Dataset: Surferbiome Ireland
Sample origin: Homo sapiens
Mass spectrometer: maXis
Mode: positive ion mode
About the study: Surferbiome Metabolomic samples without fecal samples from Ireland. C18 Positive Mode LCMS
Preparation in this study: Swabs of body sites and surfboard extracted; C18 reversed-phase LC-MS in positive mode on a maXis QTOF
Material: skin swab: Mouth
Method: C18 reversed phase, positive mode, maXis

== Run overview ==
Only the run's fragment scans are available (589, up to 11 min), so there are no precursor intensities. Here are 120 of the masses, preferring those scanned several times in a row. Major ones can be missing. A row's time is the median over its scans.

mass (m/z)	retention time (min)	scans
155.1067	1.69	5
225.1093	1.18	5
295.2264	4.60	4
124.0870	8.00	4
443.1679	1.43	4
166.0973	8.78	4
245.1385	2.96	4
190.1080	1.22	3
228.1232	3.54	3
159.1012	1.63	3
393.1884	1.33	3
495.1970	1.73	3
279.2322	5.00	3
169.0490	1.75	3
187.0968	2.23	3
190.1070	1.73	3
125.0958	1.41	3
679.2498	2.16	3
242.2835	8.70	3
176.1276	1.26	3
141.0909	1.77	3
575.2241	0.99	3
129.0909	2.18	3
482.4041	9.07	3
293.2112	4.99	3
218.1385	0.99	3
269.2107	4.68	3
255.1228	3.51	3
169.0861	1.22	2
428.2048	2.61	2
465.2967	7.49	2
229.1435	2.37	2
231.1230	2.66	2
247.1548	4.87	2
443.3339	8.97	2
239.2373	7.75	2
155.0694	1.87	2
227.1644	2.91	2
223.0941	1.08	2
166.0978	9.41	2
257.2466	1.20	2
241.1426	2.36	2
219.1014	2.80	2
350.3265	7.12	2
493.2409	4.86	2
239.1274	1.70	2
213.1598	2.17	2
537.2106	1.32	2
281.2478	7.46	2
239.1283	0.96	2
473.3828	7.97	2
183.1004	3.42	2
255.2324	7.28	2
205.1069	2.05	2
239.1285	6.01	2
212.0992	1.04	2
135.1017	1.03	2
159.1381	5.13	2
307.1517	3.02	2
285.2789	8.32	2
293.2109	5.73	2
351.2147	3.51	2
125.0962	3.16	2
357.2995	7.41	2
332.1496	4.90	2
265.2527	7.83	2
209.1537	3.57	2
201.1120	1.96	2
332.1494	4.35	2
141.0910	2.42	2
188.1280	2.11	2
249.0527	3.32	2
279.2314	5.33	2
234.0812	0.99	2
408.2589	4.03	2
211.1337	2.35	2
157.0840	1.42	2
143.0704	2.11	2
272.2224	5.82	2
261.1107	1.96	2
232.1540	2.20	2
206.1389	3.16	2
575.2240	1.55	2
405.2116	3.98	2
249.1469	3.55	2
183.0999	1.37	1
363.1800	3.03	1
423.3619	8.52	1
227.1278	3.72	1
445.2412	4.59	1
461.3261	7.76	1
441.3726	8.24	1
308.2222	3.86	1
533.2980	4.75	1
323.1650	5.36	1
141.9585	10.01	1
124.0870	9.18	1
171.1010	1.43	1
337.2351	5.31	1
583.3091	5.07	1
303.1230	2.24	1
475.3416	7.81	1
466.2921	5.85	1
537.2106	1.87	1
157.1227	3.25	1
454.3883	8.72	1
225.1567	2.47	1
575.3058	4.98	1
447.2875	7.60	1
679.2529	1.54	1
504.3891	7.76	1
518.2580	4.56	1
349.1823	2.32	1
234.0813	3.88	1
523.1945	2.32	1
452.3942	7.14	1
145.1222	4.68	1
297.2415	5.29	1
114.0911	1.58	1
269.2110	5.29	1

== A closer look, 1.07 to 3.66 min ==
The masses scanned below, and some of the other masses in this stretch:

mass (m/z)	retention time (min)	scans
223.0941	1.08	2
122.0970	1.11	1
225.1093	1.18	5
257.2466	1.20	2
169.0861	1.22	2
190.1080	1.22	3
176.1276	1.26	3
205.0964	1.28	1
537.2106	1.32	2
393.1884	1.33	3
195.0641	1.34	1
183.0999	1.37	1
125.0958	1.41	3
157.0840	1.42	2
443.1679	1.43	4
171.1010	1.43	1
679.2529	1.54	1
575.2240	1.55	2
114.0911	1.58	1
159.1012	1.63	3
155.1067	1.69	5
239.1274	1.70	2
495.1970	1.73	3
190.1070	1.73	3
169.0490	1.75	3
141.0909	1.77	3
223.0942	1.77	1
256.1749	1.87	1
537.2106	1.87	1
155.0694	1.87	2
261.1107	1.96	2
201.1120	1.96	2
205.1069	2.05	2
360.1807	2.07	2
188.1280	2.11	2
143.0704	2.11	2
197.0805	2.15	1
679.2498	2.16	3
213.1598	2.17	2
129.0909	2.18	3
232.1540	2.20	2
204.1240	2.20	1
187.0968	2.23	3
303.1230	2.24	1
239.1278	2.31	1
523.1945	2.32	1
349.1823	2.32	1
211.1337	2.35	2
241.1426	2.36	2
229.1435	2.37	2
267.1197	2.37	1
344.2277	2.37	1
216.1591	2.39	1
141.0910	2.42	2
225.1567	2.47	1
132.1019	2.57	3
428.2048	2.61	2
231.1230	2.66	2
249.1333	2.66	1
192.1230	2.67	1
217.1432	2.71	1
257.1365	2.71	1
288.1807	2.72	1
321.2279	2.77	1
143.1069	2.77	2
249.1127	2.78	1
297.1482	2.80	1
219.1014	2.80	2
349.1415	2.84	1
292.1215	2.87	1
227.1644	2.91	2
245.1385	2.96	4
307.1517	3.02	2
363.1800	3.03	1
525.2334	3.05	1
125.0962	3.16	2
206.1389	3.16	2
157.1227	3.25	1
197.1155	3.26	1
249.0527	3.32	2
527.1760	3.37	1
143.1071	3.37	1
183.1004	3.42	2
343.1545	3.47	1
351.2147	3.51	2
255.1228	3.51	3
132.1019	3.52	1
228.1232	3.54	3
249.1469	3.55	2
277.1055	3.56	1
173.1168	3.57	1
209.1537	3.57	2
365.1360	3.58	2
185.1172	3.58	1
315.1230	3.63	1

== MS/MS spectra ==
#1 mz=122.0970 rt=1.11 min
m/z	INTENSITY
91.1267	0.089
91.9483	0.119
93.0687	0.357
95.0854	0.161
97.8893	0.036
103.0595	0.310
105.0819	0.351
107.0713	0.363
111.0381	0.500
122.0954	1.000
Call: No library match. No formula scored well. Neutral losses: HCN to 95.0854. Fragments with one fitting formula: 95.0854 C7H11+.

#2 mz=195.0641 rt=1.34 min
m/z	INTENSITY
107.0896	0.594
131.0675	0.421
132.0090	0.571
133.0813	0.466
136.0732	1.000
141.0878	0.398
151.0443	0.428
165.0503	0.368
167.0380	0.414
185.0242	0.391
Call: Best ion formula, uncertain: C8H12NaO4+. Another ion of the same compound would help confirm this. Much of the strong signal is not assigned to this ion.

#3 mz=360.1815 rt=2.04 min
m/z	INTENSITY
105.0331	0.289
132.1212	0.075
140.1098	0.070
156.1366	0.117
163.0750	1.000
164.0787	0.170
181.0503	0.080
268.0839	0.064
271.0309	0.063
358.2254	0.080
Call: The ion is C20H26NO5+. Estimated probability 0.92.
Assigned peaks:
105.0331: C7H5O+
163.0750: C10H11O2+
181.0503: C9H9O4+

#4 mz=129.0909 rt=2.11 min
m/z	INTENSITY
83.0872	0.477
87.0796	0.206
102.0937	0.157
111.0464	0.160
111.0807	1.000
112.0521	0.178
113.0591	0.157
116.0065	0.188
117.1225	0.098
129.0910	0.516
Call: Likely formula C7H12O2 ([M+H]+, ion C7H13O2+). Estimated probability 0.92.
Assigned peaks:
87.0796: C5H11O+ (loss of C2H2O)
111.0807: C7H11O+ (loss of H2O)
113.0591: C6H9O2+ (loss of CH4)
129.0910: C7H13O2+ precursor
Ranked candidates for C7H12O2 [M+H]+:
5-propyloxolan-2-one, CCCC1CCC(=O)O1 (0.18)
2-heptenoic acid, CCCCC=CC(=O)O (0.08)
CC1CCC(=O)OC1C (0.05)
2,6-Heptanedione, CC(=O)CCCC(C)=O (0.03)
none of these (0.66)

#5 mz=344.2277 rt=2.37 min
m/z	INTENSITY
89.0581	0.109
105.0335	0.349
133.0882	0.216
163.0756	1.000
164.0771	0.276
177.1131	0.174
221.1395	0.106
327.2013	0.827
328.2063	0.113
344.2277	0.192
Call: The ion is C14H34NO8+. Estimated probability 1.00.
Assigned peaks:
105.0335: C7H5O+
163.0756: C10H11O2+
177.1131: C8H17O4+
327.2013: C14H31O8+ (loss of NH3)
344.2277: C14H34NO8+ precursor

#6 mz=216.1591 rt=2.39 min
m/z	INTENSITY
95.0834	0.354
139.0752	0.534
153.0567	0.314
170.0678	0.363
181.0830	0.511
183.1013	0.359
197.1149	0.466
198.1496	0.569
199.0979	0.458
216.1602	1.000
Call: Best ion formula, uncertain: C11H22NO3+. Much of the strong signal is not assigned to this ion.

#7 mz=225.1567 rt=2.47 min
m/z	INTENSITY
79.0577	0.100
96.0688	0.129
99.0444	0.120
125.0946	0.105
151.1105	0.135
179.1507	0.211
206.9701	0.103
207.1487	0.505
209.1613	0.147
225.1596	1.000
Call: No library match. No formula scored well. Neutral losses: CH2O2 to 179.1507.

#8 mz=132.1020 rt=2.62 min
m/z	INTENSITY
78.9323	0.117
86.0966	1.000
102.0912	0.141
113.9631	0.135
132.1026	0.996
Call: Likely formula C6H13NO2 ([M+H]+, ion C6H14NO2+). Estimated probability 0.97. Class: Carboxylic acids and derivatives.
Assigned peaks:
86.0966: C5H12N+ (loss of CH2O2)
102.0912: C5H12NO+ (loss of CH2O)
132.1026: C6H14NO2+ precursor
Ranked candidates for C6H13NO2 [M+H]+:
Isoleucine, CCC(C)C(N)C(=O)O (0.26)
Leucine, CC(C)CC(N)C(=O)O (0.04)
none of these (0.70)

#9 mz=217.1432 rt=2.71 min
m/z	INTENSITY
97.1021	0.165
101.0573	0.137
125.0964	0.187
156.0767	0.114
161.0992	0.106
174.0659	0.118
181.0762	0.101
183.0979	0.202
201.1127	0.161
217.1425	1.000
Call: Best ion formula, uncertain: C11H21O4+. A better scan would help confirm this.

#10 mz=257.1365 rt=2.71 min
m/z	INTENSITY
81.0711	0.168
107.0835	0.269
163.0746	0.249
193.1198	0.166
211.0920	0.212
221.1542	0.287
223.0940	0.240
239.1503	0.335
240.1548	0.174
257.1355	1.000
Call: The ion is C11H22NaO5+. Another ion of the same compound would help confirm this.

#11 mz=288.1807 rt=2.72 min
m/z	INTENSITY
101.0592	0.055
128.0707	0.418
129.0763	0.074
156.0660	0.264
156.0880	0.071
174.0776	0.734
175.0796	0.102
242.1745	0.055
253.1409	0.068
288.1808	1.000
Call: Best ion formula, uncertain: C14H26NO5+. A better scan would help confirm this.

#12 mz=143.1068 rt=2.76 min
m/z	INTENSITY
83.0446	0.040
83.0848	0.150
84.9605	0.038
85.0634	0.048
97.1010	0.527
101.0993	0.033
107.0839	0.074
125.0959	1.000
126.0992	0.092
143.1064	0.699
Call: Likely formula C8H14O2 ([M+H]+, ion C8H15O2+). A better scan would help confirm this. Estimated probability 0.91.
Assigned peaks:
83.0848: C6H11+ (loss of C2H4O2)
97.1010: C7H13+ (loss of CH2O2)
125.0959: C8H13O+ (loss of H2O)
143.1064: C8H15O2+ precursor
Ranked candidates for C8H14O2 [M+H]+:
gamma-Octanolactone, CCCCC1CCC(=O)O1 (0.09)
CCCC1CCCC(=O)O1 (0.04)
none of these (0.87)

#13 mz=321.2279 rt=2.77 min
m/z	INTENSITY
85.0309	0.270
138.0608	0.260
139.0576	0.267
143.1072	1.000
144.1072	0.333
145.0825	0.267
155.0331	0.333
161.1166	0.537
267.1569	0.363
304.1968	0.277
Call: Best ion formula, uncertain: C16H33O6+. Much of the strong signal is not assigned to this ion.

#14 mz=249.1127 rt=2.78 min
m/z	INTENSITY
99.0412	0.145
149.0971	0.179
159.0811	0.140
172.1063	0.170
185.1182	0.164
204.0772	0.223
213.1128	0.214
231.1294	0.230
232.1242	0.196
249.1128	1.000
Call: Best ion formula, uncertain: C14H17O4+.

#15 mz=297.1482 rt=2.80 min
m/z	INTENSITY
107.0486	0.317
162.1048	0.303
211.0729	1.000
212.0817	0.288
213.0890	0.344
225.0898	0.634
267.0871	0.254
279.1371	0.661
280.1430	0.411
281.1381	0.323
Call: Best ion formula, uncertain: C19H21O3+. Much of the strong signal is not assigned to this ion.

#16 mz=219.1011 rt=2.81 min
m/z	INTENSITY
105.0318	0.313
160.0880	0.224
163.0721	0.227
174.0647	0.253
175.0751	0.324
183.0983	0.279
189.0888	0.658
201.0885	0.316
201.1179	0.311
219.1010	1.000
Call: The ion is C13H15O3+. A better scan would help confirm this. Much of the strong signal is not assigned to this ion.

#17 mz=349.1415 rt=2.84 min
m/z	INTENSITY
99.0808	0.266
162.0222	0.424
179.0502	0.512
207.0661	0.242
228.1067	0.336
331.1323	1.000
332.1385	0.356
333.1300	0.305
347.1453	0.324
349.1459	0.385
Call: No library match. No formula scored well. Fragments with one fitting formula: 99.0808 C6H11O+.

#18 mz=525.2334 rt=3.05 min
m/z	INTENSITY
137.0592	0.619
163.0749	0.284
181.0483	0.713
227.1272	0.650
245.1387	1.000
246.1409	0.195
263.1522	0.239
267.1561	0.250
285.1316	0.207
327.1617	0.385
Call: Tentatively Secoisolariciresinol monoglucoside, COc1cc(CC(CO)C(COC2OC(CO)C(O)C(O)C2O)Cc2ccc(O)c(OC)c2)ccc1O or a related isomer (C26H36O11, [M+H]+). Estimated probability 0.50.
Assigned peaks:
137.0592: C8H9O2+
163.0749: C10H11O2+
227.1272: C12H19O4+
245.1387: C12H21O5+
285.1316: C14H21O6+
Ranked candidates for C26H36O11 [M+H]+:
Secoisolariciresinol monoglucoside, COc1cc(CC(CO)C(COC2OC(CO)C(O)C(O)C2O)Cc2ccc(O)c(OC)c2)ccc1O (0.27)
none of these (0.73)

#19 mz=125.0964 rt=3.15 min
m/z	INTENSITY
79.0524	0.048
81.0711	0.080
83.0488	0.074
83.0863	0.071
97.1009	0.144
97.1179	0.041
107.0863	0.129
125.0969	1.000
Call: The ion is C8H13O+. Estimated probability 1.00.
Assigned peaks:
83.0488: C5H7O+ (loss of C3H6)
83.0863: C6H11+ (loss of C2H2O)
97.1009: C7H13+ (loss of CO)
107.0863: C8H11+ (loss of H2O)
125.0969: C8H13O+ precursor
Ranked candidates for C8H12O [M+H]+:
2,5,5-trimethylcyclopent-2-en-1-one, CC1=CCC(C)(C)C1=O (0.04)
2,3-Dimethyl-2-cyclohexen-1-one, CC1=C(C)C(=O)CCC1 (0.04)
3,5-dimethylhexa-2,4-dienal, CC(C)=CC(C)=CC=O (0.03)
CC1=C(C=O)C(C)CC1 (in silico) (0.03)
none of these (0.86)

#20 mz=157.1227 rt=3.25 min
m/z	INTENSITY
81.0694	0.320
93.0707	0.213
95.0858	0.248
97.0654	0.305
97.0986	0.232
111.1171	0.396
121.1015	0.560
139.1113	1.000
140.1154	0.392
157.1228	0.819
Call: Likely formula C9H16O2 ([M+H]+, ion C9H17O2+). Estimated probability 0.92.
Assigned peaks:
81.0694: C6H9+ (loss of C3H8O2)
93.0707: C7H9+
95.0858: C7H11+ (loss of C2H6O2)
97.0654: C6H9O+ (loss of C3H8O)
111.1171: C8H15+ (loss of CH2O2)
121.1015: C9H13+ (loss of 2 H2O)
139.1113: C9H15O+ (loss of H2O)
157.1228: C9H17O2+ precursor
Ranked candidates for C9H16O2 [M+H]+:
Delta-nonalactone, CCCCC1CCCC(=O)O1 (0.24)
-Nonanolactone, CCCCCC1CCC(=O)O1 (0.07)
3-Methyl-4-octanolide, CCCCC1OC(=O)CC1C (0.06)
none of these (0.63)

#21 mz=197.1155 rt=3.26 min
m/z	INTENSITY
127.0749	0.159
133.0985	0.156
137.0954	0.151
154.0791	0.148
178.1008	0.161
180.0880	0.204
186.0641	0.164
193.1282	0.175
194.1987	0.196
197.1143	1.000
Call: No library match. No formula scored well. Neutral losses: NH3 to 180.0880, CH2O2 + H2O to 133.0985.

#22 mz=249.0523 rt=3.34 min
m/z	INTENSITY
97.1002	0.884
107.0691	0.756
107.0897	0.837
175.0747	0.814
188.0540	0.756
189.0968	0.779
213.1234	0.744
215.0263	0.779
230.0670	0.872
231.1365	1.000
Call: Best ion formula, uncertain: C11H14KO4+. Another ion of the same compound would help confirm this. Much of the strong signal is not assigned to this ion.

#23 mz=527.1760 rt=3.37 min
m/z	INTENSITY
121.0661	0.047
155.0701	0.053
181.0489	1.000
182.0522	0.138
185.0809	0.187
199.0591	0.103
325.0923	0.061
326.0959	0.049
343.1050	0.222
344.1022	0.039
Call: Tentatively COc1cc(C(=O)OCC2OC(Oc3cc(OC)c(OC)c(OC)c3)C(O)C(O)C2O)cc(OC)c1O or a related isomer (C24H30O13, [M+H]+). Estimated probability 0.52. Class: Tannins.
Assigned peaks:
155.0701: C8H11O3+
181.0489: C9H9O4+
185.0809: C9H13O4+
199.0591: C9H11O5+
325.0923: C15H17O8+
Ranked candidates for C24H30O13 [M+H]+:
COc1cc(C(=O)OCC2OC(Oc3cc(OC)c(OC)c(OC)c3)C(O)C(O)C2O)cc(OC)c1O (0.12)
COc1cc(OC)c(OC2OC(COC(=O)c3cc(OC)c(O)c(OC)c3)C(O)C(O)C2O)c(OC)c1 (in silico) (0.04)
none of these (0.84)

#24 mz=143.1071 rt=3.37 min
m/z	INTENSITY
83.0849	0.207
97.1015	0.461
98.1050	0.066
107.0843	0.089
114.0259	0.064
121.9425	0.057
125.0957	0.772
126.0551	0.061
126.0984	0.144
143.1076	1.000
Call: Likely formula C8H14O2 ([M+H]+, ion C8H15O2+). A better scan would help confirm this. Estimated probability 0.92.
Assigned peaks:
83.0849: C6H11+ (loss of C2H4O2)
97.1015: C7H13+ (loss of CH2O2)
125.0957: C8H13O+ (loss of H2O)
143.1076: C8H15O2+ precursor
Ranked candidates for C8H14O2 [M+H]+:
gamma-Octanolactone, CCCCC1CCC(=O)O1 (0.09)
3,6-Octanedione, CCC(=O)CCC(=O)CC (0.04)
6-methylheptane-2,5-dione, CC(=O)CCC(=O)C(C)C (0.03)
3-methylheptane-2,6-dione, CC(=O)CCC(C)C(C)=O (0.03)
2,5-Octanedione, CCCC(=O)CCC(C)=O (0.03)
none of these (0.78)

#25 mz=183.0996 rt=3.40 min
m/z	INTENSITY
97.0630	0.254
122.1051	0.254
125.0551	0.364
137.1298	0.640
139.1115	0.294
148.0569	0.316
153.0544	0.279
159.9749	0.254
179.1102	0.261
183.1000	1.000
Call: Best ion formula, uncertain: C6H11N6O+. A better scan would help confirm this. Much of the strong signal is not assigned to this ion.

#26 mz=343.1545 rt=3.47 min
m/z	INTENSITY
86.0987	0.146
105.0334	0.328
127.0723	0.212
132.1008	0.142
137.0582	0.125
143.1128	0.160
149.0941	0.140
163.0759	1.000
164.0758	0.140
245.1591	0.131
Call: Tentatively Di(propylene glycol) dibenzoate, CC(COCC(C)OC(=O)c1ccccc1)OC(=O)c1ccccc1 or a related isomer (C20H22O5, [M+H]+). Much of the strong signal is not assigned to this ion.

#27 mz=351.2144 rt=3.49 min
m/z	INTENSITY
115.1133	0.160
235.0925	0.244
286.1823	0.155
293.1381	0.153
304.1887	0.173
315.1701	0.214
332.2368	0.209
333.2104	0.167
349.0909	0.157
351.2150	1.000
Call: Best ion formula, uncertain: C18H32NaO5+. Another ion of the same compound would help confirm this.

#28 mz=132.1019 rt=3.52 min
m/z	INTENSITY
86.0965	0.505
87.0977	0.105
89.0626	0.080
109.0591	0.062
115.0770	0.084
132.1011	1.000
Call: Likely formula C6H13NO2 ([M+H]+, ion C6H14NO2+). Estimated probability 0.88. Class: Carboxylic acids and derivatives.
Assigned peaks:
86.0965: C5H12N+ (loss of CH2O2)
132.1011: C6H14NO2+ precursor
Ranked candidates for C6H13NO2 [M+H]+:
Leucine, CC(C)CC(N)C(=O)O (0.26)
none of these (0.74)

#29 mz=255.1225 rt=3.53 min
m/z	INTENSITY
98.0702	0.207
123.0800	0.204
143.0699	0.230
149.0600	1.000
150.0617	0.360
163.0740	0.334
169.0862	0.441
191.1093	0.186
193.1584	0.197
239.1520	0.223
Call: Best ion formula, uncertain: C13H19O5+.

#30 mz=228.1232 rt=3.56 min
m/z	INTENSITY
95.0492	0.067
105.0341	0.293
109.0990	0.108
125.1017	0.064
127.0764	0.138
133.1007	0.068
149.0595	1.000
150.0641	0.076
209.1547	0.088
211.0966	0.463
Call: Likely formula C11H14O4 ([M+NH4]+, ion C11H18NO4+). Estimated probability 0.93.
Assigned peaks:
95.0492: C6H7O+
105.0341: C7H5O+
127.0764: C7H11O2+
133.1007: C10H13+ (loss of CH5NO4)
149.0595: C9H9O2+
211.0966: C11H15O4+ (loss of NH3)
Ranked candidates for C11H14O4 [M+NH4]+:
2-(2-Hydroxyethoxy)ethyl benzoate, O=C(OCCOCCO)c1ccccc1 (0.51)
none of these (0.49)

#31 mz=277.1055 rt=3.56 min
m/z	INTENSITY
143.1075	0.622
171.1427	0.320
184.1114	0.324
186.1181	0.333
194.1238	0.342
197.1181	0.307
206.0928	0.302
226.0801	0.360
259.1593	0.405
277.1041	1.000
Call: Best ion formula, uncertain: C13H18NaO5+. Much of the strong signal is not assigned to this ion.

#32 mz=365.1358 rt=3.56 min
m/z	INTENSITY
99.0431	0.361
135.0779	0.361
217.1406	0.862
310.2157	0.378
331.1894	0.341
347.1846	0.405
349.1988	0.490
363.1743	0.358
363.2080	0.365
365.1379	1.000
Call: Best ion formula, uncertain: C20H22NaO5+. Another ion of the same compound would help confirm this. Much of the strong signal is not assigned to this ion.

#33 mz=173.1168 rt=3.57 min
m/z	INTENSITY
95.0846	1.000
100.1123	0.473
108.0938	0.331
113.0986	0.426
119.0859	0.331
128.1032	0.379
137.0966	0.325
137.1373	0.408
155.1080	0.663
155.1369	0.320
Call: Best ion formula, uncertain: C9H17O3+.

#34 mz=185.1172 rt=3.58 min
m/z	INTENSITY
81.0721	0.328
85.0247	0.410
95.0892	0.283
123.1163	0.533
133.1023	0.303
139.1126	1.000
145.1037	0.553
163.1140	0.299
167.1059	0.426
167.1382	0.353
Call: The ion is C10H17O3+. Much of the strong signal is not assigned to this ion.

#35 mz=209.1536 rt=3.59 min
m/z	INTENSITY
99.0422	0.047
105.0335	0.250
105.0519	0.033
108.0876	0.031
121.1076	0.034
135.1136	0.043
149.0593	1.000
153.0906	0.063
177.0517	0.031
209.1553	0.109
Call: Best ion formula, uncertain: C13H21O2+. Much of the strong signal is not assigned to this ion.

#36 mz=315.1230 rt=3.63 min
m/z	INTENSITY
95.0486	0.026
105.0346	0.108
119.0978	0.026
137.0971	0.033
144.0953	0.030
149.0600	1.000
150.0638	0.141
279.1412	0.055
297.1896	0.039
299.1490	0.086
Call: Likely formula C18H18O5 ([M+H]+, ion C18H19O5+). A better scan would help confirm this. Estimated probability 0.76.
Assigned peaks:
149.0600: C9H9O2+
Ranked candidates for C18H18O5 [M+H]+:
Diethylene glycol dibenzoate, O=C(OCCOCCOC(=O)c1ccccc1)c1ccccc1 (0.17)
none of these (0.83)

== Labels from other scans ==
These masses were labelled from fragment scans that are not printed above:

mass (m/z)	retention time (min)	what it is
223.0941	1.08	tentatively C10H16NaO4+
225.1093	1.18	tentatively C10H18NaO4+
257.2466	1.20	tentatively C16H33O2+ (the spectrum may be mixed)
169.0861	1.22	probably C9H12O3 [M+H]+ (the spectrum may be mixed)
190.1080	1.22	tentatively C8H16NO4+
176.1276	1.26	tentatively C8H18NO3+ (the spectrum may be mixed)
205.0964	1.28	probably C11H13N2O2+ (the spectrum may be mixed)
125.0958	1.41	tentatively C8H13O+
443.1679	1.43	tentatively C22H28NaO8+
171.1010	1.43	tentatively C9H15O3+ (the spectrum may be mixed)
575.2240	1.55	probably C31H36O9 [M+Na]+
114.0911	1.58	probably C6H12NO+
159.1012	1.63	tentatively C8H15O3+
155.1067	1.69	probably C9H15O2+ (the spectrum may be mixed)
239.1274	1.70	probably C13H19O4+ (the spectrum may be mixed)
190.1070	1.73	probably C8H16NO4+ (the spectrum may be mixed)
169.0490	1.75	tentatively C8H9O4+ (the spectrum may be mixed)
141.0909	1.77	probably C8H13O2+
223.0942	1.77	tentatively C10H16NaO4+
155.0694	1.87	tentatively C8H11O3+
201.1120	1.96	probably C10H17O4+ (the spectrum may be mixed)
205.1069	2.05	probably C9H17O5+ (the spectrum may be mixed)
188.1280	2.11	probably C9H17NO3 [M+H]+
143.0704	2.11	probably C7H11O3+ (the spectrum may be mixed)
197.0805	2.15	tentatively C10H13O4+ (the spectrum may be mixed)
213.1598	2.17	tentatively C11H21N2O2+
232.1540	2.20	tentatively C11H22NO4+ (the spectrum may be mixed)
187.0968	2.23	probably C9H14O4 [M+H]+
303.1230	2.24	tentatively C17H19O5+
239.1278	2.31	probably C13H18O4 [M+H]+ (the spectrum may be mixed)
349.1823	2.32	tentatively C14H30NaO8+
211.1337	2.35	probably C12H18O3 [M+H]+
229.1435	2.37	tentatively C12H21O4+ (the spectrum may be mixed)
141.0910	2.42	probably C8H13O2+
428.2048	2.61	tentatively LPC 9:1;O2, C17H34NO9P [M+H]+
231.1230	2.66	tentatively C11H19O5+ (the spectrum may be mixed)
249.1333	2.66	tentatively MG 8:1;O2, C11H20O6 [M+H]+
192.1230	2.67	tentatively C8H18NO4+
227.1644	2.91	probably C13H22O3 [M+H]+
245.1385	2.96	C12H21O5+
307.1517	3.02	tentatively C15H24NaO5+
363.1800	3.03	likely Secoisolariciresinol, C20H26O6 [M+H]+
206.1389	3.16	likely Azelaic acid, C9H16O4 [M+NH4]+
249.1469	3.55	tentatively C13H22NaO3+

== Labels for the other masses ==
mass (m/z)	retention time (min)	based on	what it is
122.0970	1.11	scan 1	unassigned
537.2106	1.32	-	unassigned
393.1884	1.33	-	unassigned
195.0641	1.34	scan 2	tentatively C8H12NaO4+ (the spectrum may be mixed)
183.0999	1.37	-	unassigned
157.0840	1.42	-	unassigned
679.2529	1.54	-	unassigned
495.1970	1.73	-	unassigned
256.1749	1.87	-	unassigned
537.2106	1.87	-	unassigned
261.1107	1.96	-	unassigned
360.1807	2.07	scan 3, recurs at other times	C20H26NO5+ (perhaps background, or a peak's tail)
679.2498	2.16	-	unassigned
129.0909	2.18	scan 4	probably C7H12O2 [M+H]+
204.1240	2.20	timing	probably [M+NH4]+ of the molecule that gives 187.0968 (C9H14O4)
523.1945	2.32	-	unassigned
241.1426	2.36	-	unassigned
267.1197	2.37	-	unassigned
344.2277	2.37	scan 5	C14H34NO8+
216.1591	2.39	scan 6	tentatively C11H22NO3+ (the spectrum may be mixed)
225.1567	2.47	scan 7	unassigned
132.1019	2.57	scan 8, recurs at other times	probably C6H13NO2 [M+H]+ (perhaps background, or a peak's tail)
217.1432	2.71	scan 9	tentatively C11H21O4+
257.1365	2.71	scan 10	probably C11H22NaO5+
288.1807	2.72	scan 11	tentatively C14H26NO5+
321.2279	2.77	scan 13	tentatively C16H33O6+ (the spectrum may be mixed)
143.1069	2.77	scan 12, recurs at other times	probably C8H14O2 [M+H]+ (perhaps background, or a peak's tail)
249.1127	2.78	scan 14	tentatively C14H17O4+
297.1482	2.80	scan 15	tentatively C19H21O3+ (the spectrum may be mixed)
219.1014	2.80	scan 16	probably C13H15O3+ (the spectrum may be mixed)
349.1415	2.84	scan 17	unassigned
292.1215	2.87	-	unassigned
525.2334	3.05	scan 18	tentatively Secoisolariciresinol monoglucoside or an isomer, C26H36O11 [M+H]+
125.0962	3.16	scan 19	C8H13O+
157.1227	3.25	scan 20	probably C9H16O2 [M+H]+
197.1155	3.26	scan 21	unassigned
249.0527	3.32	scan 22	tentatively C11H14KO4+ (the spectrum may be mixed)
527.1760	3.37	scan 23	tentatively COc1cc(C(=O)OCC2OC(Oc3cc(OC)c(OC)c(OC)c3)C(O)C(O)C2O)cc(OC)c1O or an isomer, C24H30O13 [M+H]+
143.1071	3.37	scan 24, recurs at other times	probably C8H14O2 [M+H]+ (perhaps background, or a peak's tail)
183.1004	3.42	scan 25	tentatively C6H11N6O+ (the spectrum may be mixed)
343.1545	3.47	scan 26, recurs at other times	tentatively Di(propylene glycol) dibenzoate or an isomer, C20H22O5 [M+H]+ (the spectrum may be mixed), usually a lab contaminant (perhaps background, or a peak's tail)
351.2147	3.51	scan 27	tentatively C18H32NaO5+
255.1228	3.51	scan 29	tentatively C13H19O5+
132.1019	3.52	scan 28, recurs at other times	probably C6H13NO2 [M+H]+ (perhaps background, or a peak's tail)
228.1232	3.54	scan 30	probably C11H14O4 [M+NH4]+
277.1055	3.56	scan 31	tentatively C13H18NaO5+ (the spectrum may be mixed)
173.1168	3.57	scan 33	tentatively C9H17O3+
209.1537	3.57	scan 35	tentatively C13H21O2+ (the spectrum may be mixed)
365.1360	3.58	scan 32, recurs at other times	tentatively C20H22NaO5+ (the spectrum may be mixed) (perhaps background, or a peak's tail)
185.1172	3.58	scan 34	probably C10H17O3+ (the spectrum may be mixed)
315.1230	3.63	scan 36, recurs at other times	probably C18H18O5 [M+H]+ (perhaps background, or a peak's tail)

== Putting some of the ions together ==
- At 2.23 min, 2 masses probably come from one molecule, C9H14O4: 187.0968 [M+H]+ and 204.1240 [M+NH4]+.